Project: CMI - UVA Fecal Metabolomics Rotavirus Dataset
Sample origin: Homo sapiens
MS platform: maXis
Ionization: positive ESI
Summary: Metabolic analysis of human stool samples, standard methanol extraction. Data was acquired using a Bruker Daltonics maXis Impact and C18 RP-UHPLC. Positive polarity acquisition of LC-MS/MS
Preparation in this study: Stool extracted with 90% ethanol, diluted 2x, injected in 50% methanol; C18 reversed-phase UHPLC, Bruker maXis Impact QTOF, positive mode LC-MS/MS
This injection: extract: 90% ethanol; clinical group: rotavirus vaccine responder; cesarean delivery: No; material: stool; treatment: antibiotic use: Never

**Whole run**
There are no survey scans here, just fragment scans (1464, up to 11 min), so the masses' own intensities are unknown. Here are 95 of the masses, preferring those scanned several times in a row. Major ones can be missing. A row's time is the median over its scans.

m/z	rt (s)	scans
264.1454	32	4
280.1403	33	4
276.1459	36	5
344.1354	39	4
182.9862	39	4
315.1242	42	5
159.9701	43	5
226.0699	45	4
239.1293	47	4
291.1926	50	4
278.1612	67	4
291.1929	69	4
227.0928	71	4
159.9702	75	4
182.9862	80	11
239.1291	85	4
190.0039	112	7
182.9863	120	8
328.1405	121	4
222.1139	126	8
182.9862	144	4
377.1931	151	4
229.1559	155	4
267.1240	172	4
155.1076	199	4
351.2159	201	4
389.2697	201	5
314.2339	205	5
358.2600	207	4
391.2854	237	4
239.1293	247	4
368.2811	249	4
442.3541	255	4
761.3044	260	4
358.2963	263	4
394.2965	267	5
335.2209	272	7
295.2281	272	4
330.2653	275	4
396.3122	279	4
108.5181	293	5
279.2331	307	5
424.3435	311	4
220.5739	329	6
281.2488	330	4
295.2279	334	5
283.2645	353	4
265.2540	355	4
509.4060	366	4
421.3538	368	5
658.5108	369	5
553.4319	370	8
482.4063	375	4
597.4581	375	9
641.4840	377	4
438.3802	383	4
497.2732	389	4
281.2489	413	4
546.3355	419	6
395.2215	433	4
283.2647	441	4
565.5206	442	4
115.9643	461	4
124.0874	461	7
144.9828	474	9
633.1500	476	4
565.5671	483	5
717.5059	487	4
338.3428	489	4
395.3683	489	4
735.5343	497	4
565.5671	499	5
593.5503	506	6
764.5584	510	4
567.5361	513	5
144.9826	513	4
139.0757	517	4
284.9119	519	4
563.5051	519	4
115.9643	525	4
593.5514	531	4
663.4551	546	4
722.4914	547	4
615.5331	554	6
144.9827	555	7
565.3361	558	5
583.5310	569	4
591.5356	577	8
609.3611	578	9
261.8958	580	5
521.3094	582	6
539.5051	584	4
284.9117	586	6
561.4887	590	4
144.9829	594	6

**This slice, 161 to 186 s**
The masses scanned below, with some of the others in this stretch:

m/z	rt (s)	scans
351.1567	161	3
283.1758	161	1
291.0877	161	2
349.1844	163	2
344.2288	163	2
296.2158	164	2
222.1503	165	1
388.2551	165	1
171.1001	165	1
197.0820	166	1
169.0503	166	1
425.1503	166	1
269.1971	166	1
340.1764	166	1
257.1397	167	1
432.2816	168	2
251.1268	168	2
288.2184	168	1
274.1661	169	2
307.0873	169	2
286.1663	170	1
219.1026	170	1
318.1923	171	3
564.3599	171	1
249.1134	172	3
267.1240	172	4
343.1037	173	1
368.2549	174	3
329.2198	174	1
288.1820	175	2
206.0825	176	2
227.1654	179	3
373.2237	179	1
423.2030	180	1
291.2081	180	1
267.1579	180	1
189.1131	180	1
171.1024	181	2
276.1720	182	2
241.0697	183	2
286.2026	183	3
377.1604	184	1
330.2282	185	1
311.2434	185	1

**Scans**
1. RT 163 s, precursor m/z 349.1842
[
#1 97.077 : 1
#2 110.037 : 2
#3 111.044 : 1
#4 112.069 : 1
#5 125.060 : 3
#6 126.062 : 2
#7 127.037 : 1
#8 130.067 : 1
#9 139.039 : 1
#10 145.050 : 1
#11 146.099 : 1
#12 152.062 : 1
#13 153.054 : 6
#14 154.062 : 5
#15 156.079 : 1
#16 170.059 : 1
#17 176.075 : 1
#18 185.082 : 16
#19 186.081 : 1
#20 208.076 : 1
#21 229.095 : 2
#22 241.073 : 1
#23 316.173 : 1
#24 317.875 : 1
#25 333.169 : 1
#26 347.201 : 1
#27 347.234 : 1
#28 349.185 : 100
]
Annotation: Likely heptaethylene glycol, OCCOCCOCCOCCOCCOCCOCCO (C14H30O8, [M+Na]+). This ion alone may not settle the call. Estimated probability 0.88.
Fragment ions: m/z 110.037 C6H6O2+•; m/z 111.044 C6H7O2+; m/z 125.060 C7H9O2+; m/z 127.037 C4H8NaO3+; m/z 139.039 C7H7O3+; m/z 145.050 C6H9O4+; m/z 153.054 C8H9O3+; m/z 185.082 C9H13O4+; m/z 349.185 precursor

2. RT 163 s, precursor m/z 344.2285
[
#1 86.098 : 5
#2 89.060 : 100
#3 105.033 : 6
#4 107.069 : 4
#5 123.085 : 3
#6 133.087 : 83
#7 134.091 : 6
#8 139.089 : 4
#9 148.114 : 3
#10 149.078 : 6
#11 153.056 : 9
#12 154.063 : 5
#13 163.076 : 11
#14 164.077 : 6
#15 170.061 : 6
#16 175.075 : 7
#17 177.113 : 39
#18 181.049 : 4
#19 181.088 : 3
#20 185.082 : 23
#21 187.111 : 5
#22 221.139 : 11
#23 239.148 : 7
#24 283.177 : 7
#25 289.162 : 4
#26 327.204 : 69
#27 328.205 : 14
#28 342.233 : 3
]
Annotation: Elutes with scan 1, and the two masses fit one molecule, C14H30O8, as [M+Na]+ there and [M+NH4]+ here. C14H30O8, seen as [M+NH4]+; assigned to heptaethylene glycol, OCCOCCOCCOCCOCCOCCOCCO. Estimated probability 0.91.
Structure candidates for C14H30O8 [M+NH4]+, most likely first: heptaethylene glycol, OCCOCCOCCOCCOCCOCCOCCO (0.91); something else (0.09)
Fragment ions: m/z 89.060 C4H9O2+ (piece *CCOCCO); m/z 105.033 C7H5O+; m/z 133.087 C6H13O3+ (piece *CCOCCOCCO); m/z 153.056 C8H9O3+; m/z 163.076 C10H11O2+; m/z 177.113 C8H17O4+ (piece *CCOCCOCCOCCO); m/z 185.082 C9H13O4+; m/z 283.177 C12H27O7+ (piece *OCCOCCOCCOCCOCCOCCO); m/z 327.204 C14H31O8+ (NH3 lost)

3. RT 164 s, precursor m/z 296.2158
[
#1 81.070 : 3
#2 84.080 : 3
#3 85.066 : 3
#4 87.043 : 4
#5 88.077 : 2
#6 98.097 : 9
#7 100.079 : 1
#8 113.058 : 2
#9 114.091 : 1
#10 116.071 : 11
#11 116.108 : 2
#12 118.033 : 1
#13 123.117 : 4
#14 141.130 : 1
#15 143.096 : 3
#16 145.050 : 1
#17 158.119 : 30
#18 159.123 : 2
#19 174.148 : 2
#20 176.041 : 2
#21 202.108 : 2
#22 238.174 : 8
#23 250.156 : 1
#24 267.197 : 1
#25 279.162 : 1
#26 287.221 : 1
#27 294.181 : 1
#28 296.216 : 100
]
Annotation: By mass alone: 123.117 C9H15+, 98.097 C6H12N+, 85.066 C5H9O+, 81.070 C6H9+.

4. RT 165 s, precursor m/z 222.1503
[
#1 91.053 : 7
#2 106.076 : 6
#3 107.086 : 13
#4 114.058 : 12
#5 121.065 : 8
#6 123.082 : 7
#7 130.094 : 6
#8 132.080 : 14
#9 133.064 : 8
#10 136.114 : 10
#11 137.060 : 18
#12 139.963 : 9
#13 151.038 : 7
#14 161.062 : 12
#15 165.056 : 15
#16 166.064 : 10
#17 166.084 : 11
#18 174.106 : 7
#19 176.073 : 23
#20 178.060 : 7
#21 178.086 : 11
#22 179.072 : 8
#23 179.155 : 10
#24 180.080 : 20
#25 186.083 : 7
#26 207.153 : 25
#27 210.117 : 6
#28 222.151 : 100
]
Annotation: Best ion formula, uncertain: C13H20NO2+.

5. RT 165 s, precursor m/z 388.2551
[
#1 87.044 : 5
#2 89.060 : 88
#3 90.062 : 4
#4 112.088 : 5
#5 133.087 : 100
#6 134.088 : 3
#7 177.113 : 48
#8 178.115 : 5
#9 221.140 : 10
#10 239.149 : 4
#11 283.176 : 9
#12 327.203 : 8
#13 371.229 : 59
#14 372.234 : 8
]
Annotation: Likely Octaethylene glycol, OCCOCCOCCOCCOCCOCCOCCOCCO (C16H34O9, [M+NH4]+). Estimated probability 0.89.
Structure candidates for C16H34O9 [M+NH4]+, most likely first: Octaethylene glycol, OCCOCCOCCOCCOCCOCCOCCOCCO (0.89); something else (0.11)
Fragment ions: m/z 87.044 C4H7O2+; m/z 89.060 C4H9O2+ (piece *CCOCCO); m/z 133.087 C6H13O3+ (piece *CCOCCOCCO); m/z 177.113 C8H17O4+ (piece *CCOCCOCCOCCO); m/z 239.149 C10H23O6+ (piece *OCCOCCOCCOCCOCCO); m/z 283.176 C12H27O7+ (piece *OCCOCCOCCOCCOCCOCCO); m/z 327.203 C14H31O8+ (piece *OCCOCCOCCOCCOCCOCCOCCO); m/z 371.229 C16H35O9+ (NH3 lost)

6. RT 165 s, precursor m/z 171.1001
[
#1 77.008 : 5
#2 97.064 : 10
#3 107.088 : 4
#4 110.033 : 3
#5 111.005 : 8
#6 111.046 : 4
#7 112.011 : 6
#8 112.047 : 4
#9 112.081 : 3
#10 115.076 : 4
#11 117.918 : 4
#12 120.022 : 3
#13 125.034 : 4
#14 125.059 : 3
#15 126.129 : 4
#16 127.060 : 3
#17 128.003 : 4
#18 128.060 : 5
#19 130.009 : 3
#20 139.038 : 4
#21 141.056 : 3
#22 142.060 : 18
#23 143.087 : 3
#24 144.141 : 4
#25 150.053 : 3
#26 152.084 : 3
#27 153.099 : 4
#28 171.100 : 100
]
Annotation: Best ion formula, uncertain: C7H16NaO3+.

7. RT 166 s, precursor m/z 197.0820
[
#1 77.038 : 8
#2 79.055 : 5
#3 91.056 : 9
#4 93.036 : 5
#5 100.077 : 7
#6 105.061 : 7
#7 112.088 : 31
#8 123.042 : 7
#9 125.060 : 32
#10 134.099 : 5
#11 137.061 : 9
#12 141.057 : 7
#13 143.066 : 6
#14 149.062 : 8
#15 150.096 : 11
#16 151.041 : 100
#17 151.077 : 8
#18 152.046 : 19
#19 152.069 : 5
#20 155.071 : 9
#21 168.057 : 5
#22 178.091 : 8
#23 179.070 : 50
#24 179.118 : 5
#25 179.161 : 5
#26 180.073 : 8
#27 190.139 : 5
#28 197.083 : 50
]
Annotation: Ion C10H13O4+, likely [M+H]+ of C10H12O4; structure open.

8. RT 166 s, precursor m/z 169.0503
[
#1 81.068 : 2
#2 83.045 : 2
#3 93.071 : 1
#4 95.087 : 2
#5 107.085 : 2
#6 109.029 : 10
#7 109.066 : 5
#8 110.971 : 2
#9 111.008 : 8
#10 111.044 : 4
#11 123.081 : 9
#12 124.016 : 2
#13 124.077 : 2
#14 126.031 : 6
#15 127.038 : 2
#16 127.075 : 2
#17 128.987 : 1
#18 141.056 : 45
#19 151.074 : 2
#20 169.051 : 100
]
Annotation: Ion C8H9O4+, likely [M+H]+ of C8H8O4; structure open. This scan alone may not settle the call. Estimated probability 0.84.
Structure candidates for C8H8O4 [M+H]+, most likely first: 2,6-Dimethoxyquinone, COC1=CC(=O)C=C(OC)C1=O (0.09); 2-hydroxy-5-methoxy-3-methylcyclohexa-2,5-diene-1,4-dione, COC1=CC(=O)C(O)=C(C)C1=O (0.08); 3-methoxy-6-methylcyclohex-5-ene-1,2,4-trione, COC1C(=O)C=C(C)C(=O)C1=O (0.05); something else (0.78)
Fragment ions: m/z 109.029 C6H5O2+ (C2H4O2 lost); m/z 111.008 C5H3O3+ (C3H6O lost); m/z 111.044 C6H7O2+ (C2H2O2 lost); m/z 126.031 C6H6O3+•; m/z 141.056 C7H9O3+ (CO lost); m/z 169.051 precursor

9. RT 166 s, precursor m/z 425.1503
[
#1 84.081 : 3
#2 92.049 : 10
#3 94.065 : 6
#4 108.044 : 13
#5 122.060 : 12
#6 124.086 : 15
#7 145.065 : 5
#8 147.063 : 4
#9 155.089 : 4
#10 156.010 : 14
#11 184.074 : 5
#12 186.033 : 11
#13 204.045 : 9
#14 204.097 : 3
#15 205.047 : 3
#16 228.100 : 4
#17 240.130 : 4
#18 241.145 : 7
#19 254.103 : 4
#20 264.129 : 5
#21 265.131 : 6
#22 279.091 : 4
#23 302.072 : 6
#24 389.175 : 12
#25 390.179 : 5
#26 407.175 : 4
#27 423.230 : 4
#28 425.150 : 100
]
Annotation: Neutral losses: C6H10O4 to 279.091. By mass alone: 94.065 C6H8N+, 84.081 C5H10N+. Commonly read as 84.081 (lysine or pipecolate immonium), though other structures fit.

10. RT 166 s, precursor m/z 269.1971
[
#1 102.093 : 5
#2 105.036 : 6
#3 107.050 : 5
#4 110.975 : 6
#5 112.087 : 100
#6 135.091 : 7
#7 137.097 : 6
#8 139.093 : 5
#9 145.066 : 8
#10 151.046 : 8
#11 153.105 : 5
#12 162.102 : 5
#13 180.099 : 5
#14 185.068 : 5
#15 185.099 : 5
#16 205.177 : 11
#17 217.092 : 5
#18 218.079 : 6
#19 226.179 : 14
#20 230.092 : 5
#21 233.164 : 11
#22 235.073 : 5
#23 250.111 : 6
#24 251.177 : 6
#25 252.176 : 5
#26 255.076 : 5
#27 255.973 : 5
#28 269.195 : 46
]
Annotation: By mass alone: 112.087 C5H10N3+.

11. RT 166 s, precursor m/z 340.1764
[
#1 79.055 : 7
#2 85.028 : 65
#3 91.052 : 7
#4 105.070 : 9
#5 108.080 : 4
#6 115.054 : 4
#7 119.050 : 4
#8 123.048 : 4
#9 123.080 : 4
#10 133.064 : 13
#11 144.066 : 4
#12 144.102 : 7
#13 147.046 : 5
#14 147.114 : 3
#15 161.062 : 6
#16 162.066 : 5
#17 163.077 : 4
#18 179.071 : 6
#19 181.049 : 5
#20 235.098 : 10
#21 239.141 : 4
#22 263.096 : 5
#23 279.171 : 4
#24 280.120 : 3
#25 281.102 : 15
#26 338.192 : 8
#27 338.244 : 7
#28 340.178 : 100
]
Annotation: Ion C17H26NO6+, likely [M+H]+ of C17H25NO6; structure open. Estimated probability 0.81.
Fragment ions: m/z 79.055 C6H7+; m/z 85.028 C4H5O2+; m/z 105.070 C8H9+; m/z 108.080 C7H10N+; m/z 115.054 C9H7+; m/z 119.050 C8H7O+; m/z 144.066 C6H10NO3+ (C11H16O3 lost); m/z 144.102 C7H14NO2+ (C10H12O4 lost); m/z 163.077 C10H11O2+ (C7H15NO4 lost); m/z 179.071 C10H11O3+ (C7H15NO3 lost); m/z 235.098 C13H15O4+ (C4H11NO2 lost); m/z 280.120 C14H18NO5+ (C3H8O lost); m/z 281.102 C14H17O6+ (C3H9N lost); m/z 340.178 precursor

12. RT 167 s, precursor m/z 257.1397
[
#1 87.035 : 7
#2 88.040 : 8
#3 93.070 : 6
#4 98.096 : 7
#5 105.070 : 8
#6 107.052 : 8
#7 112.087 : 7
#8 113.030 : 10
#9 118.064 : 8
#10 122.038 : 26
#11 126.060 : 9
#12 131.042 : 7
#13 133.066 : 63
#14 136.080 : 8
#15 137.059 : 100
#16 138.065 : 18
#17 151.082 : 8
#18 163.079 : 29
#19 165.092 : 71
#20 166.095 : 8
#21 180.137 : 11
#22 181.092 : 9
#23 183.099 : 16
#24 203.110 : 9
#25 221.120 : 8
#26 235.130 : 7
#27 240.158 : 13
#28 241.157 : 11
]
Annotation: Best ion formula, uncertain: C13H21O5+. Estimated probability 0.82.
Fragment ions: m/z 93.070 C7H9+ (C6H12O5 lost); m/z 105.070 C8H9+ (C5H12O5 lost); m/z 133.066 C9H9O+; m/z 137.059 C8H9O2+ (C5H12O3 lost); m/z 165.092 C10H13O2+ (C3H8O3 lost)

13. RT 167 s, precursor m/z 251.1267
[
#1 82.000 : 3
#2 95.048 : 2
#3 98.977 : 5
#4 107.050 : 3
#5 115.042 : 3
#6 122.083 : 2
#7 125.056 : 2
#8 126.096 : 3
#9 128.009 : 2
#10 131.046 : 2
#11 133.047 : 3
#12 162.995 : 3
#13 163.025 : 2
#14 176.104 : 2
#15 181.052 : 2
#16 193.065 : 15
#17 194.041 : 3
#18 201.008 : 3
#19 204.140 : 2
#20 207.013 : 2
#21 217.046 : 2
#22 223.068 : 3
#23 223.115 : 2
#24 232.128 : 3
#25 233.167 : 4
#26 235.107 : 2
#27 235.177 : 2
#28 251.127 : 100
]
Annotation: Best ion formula, uncertain: C12H20NaO4+. This scan alone may not settle the call.

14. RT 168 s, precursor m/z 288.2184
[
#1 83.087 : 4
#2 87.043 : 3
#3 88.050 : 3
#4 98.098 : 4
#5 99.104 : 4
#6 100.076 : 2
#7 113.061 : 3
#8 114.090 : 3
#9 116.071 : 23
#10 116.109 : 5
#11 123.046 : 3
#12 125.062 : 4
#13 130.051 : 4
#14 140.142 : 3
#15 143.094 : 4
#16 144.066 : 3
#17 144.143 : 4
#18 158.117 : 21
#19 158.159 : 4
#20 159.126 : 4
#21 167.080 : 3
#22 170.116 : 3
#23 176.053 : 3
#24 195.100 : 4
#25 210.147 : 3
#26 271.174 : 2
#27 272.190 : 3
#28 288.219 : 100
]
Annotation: Best ion formula, uncertain: C15H30NO4+.

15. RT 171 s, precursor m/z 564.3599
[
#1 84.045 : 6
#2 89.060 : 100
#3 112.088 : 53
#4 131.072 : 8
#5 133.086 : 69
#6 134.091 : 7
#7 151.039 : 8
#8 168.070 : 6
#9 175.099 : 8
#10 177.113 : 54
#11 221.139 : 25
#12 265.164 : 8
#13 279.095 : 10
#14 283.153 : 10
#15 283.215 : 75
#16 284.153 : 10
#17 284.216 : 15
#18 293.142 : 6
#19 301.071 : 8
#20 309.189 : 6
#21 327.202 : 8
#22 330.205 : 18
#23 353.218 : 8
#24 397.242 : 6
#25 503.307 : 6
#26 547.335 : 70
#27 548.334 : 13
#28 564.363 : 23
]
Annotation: The ion is C24H54NO13+. Estimated probability 0.98.
Fragment ions: m/z 89.060 C4H9O2+; m/z 133.086 C6H13O3+; m/z 151.039 C8H7O3+; m/z 177.113 C8H17O4+; m/z 221.139 C10H21O5+; m/z 327.202 C14H31O8+; m/z 503.307 C22H47O12+ (C2H7NO lost); m/z 547.335 C24H51O13+ (NH3 lost); m/z 564.363 precursor

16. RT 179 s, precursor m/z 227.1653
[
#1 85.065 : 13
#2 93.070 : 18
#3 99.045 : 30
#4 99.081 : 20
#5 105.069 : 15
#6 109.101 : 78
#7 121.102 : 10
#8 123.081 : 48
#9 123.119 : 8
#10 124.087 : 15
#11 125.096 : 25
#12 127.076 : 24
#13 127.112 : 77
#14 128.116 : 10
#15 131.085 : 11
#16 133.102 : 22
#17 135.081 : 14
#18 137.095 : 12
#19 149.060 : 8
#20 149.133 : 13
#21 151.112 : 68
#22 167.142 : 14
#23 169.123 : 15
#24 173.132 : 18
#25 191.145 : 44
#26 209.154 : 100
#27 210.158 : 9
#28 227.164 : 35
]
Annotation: The ion is C13H23O3+. Estimated probability 1.00.
Fragment ions: m/z 85.065 C5H9O+ (C8H14O2 lost); m/z 93.070 C7H9+ (C6H14O3 lost); m/z 99.045 C5H7O2+ (C8H16O lost); m/z 99.081 C6H11O+ (C7H12O2 lost); m/z 105.069 C8H9+; m/z 109.101 C8H13+ (C5H10O3 lost); m/z 121.102 C9H13+ (C4H10O3 lost); m/z 123.081 C8H11O+ (C5H12O2 lost); m/z 125.096 C8H13O+ (C5H10O2 lost); m/z 127.076 C7H11O2+ (C6H12O lost); m/z 127.112 C8H15O+ (C5H8O2 lost); m/z 133.102 C10H13+; m/z 149.133 C11H17+ (C2H6O3 lost); m/z 151.112 C10H15O+ (C3H8O2 lost); m/z 169.123 C10H17O2+ (C3H6O lost); m/z 191.145 C13H19O+ (2 H2O lost); m/z 209.154 C13H21O2+ (H2O lost); m/z 227.164 precursor

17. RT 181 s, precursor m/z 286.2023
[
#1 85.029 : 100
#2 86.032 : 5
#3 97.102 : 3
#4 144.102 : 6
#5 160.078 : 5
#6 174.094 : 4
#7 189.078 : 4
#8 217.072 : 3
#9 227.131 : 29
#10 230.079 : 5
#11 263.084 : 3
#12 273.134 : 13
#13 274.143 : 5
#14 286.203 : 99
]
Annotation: The ion is C15H28NO4+. Estimated probability 1.00.
Fragment ions: m/z 85.029 C4H5O2+; m/z 144.102 C7H14NO2+ (C8H14O2 lost); m/z 286.203 precursor

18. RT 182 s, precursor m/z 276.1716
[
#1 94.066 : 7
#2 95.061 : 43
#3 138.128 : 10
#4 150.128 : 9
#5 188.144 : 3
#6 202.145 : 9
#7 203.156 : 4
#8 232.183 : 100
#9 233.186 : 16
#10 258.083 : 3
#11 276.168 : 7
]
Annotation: The ion is C15H22N3O2+. Estimated probability 0.95.
Structure candidates for C15H21N3O2 [M+H]+, most likely first: CCCCCc1cccn1C(Cc1cnc[nH]1)C(=O)O (in silico) (0.12); something else (0.88)
Fragment ions: m/z 94.066 C6H8N+ (C9H14N2O2 lost); m/z 95.061 C5H7N2+ (C10H15NO2 lost); m/z 138.128 C9H16N+ (C6H6N2O2 lost); m/z 150.128 C10H16N+ (C5H6N2O2 lost); m/z 232.183 C14H22N3+ (CO2 lost)

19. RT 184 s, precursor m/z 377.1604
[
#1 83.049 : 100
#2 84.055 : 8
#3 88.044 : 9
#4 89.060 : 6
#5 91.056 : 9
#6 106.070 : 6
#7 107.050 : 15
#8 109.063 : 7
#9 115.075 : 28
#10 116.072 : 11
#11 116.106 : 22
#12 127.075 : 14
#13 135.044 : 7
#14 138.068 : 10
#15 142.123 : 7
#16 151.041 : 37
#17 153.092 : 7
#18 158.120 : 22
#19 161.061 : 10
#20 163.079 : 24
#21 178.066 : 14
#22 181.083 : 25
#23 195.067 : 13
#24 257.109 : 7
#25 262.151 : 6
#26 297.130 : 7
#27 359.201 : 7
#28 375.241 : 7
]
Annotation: By mass alone: 116.072 C5H10NO2+, 107.050 C7H7O+, 89.060 C4H9O2+, 83.049 C5H7O+.

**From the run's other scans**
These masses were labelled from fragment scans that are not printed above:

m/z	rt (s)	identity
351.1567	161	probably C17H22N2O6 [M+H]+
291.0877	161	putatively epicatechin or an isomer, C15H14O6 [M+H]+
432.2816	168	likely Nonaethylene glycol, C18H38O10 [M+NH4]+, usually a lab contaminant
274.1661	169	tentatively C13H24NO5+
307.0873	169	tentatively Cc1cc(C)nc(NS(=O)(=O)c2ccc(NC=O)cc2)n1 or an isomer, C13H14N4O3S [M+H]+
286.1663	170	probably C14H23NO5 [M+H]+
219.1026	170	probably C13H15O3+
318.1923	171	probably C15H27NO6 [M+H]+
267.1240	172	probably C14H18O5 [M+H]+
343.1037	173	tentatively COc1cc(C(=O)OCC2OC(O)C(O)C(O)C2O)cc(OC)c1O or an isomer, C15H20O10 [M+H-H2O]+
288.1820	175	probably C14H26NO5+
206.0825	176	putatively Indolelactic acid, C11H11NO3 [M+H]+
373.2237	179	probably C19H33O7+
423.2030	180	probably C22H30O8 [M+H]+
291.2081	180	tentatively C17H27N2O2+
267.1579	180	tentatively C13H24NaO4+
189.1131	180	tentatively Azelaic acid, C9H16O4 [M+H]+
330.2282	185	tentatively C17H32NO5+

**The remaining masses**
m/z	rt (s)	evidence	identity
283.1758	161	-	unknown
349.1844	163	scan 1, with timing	probably [M+Na]+ of the molecule that gives 344.2288 (heptaethylene glycol), usually a lab contaminant
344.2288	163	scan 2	heptaethylene glycol, C14H30O8 [M+NH4]+, usually a lab contaminant
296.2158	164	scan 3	unknown
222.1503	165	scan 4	tentatively C13H20NO2+
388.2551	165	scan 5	likely Octaethylene glycol, C16H34O9 [M+NH4]+, usually a lab contaminant
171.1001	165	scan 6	tentatively C7H16NaO3+
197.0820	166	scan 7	probably C10H12O4 [M+H]+
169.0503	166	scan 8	probably C8H8O4 [M+H]+
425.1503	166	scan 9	unknown
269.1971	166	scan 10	unknown
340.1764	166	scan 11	probably C17H25NO6 [M+H]+
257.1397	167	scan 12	tentatively C13H21O5+
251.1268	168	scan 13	tentatively C12H20NaO4+
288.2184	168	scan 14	tentatively C15H30NO4+
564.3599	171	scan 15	C24H54NO13+
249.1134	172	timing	probably [M+H-H2O]+ of the molecule that gives 267.1240 (C14H18O5)
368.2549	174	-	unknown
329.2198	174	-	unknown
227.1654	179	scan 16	C13H23O3+
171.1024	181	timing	probably [M+H-H2O]+ of the molecule that gives 189.1131 (tentatively Azelaic acid)
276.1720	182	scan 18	C15H22N3O2+
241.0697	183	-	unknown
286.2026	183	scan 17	C15H28NO4+
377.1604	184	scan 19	unknown
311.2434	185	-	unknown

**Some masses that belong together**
- At 163 s, 2 masses probably come from one molecule, heptaethylene glycol (C14H30O8), usually a lab contaminant: 344.2288 [M+NH4]+ and 349.1844 [M+Na]+.
- At 172 s, 2 masses probably come from one molecule, C14H18O5: 267.1240 [M+H]+ and 249.1134 [M+H-H2O]+.
- At 180 s, 2 masses probably come from one molecule, tentatively Azelaic acid (C9H16O4): 189.1131 [M+H]+ and 171.1024 [M+H-H2O]+.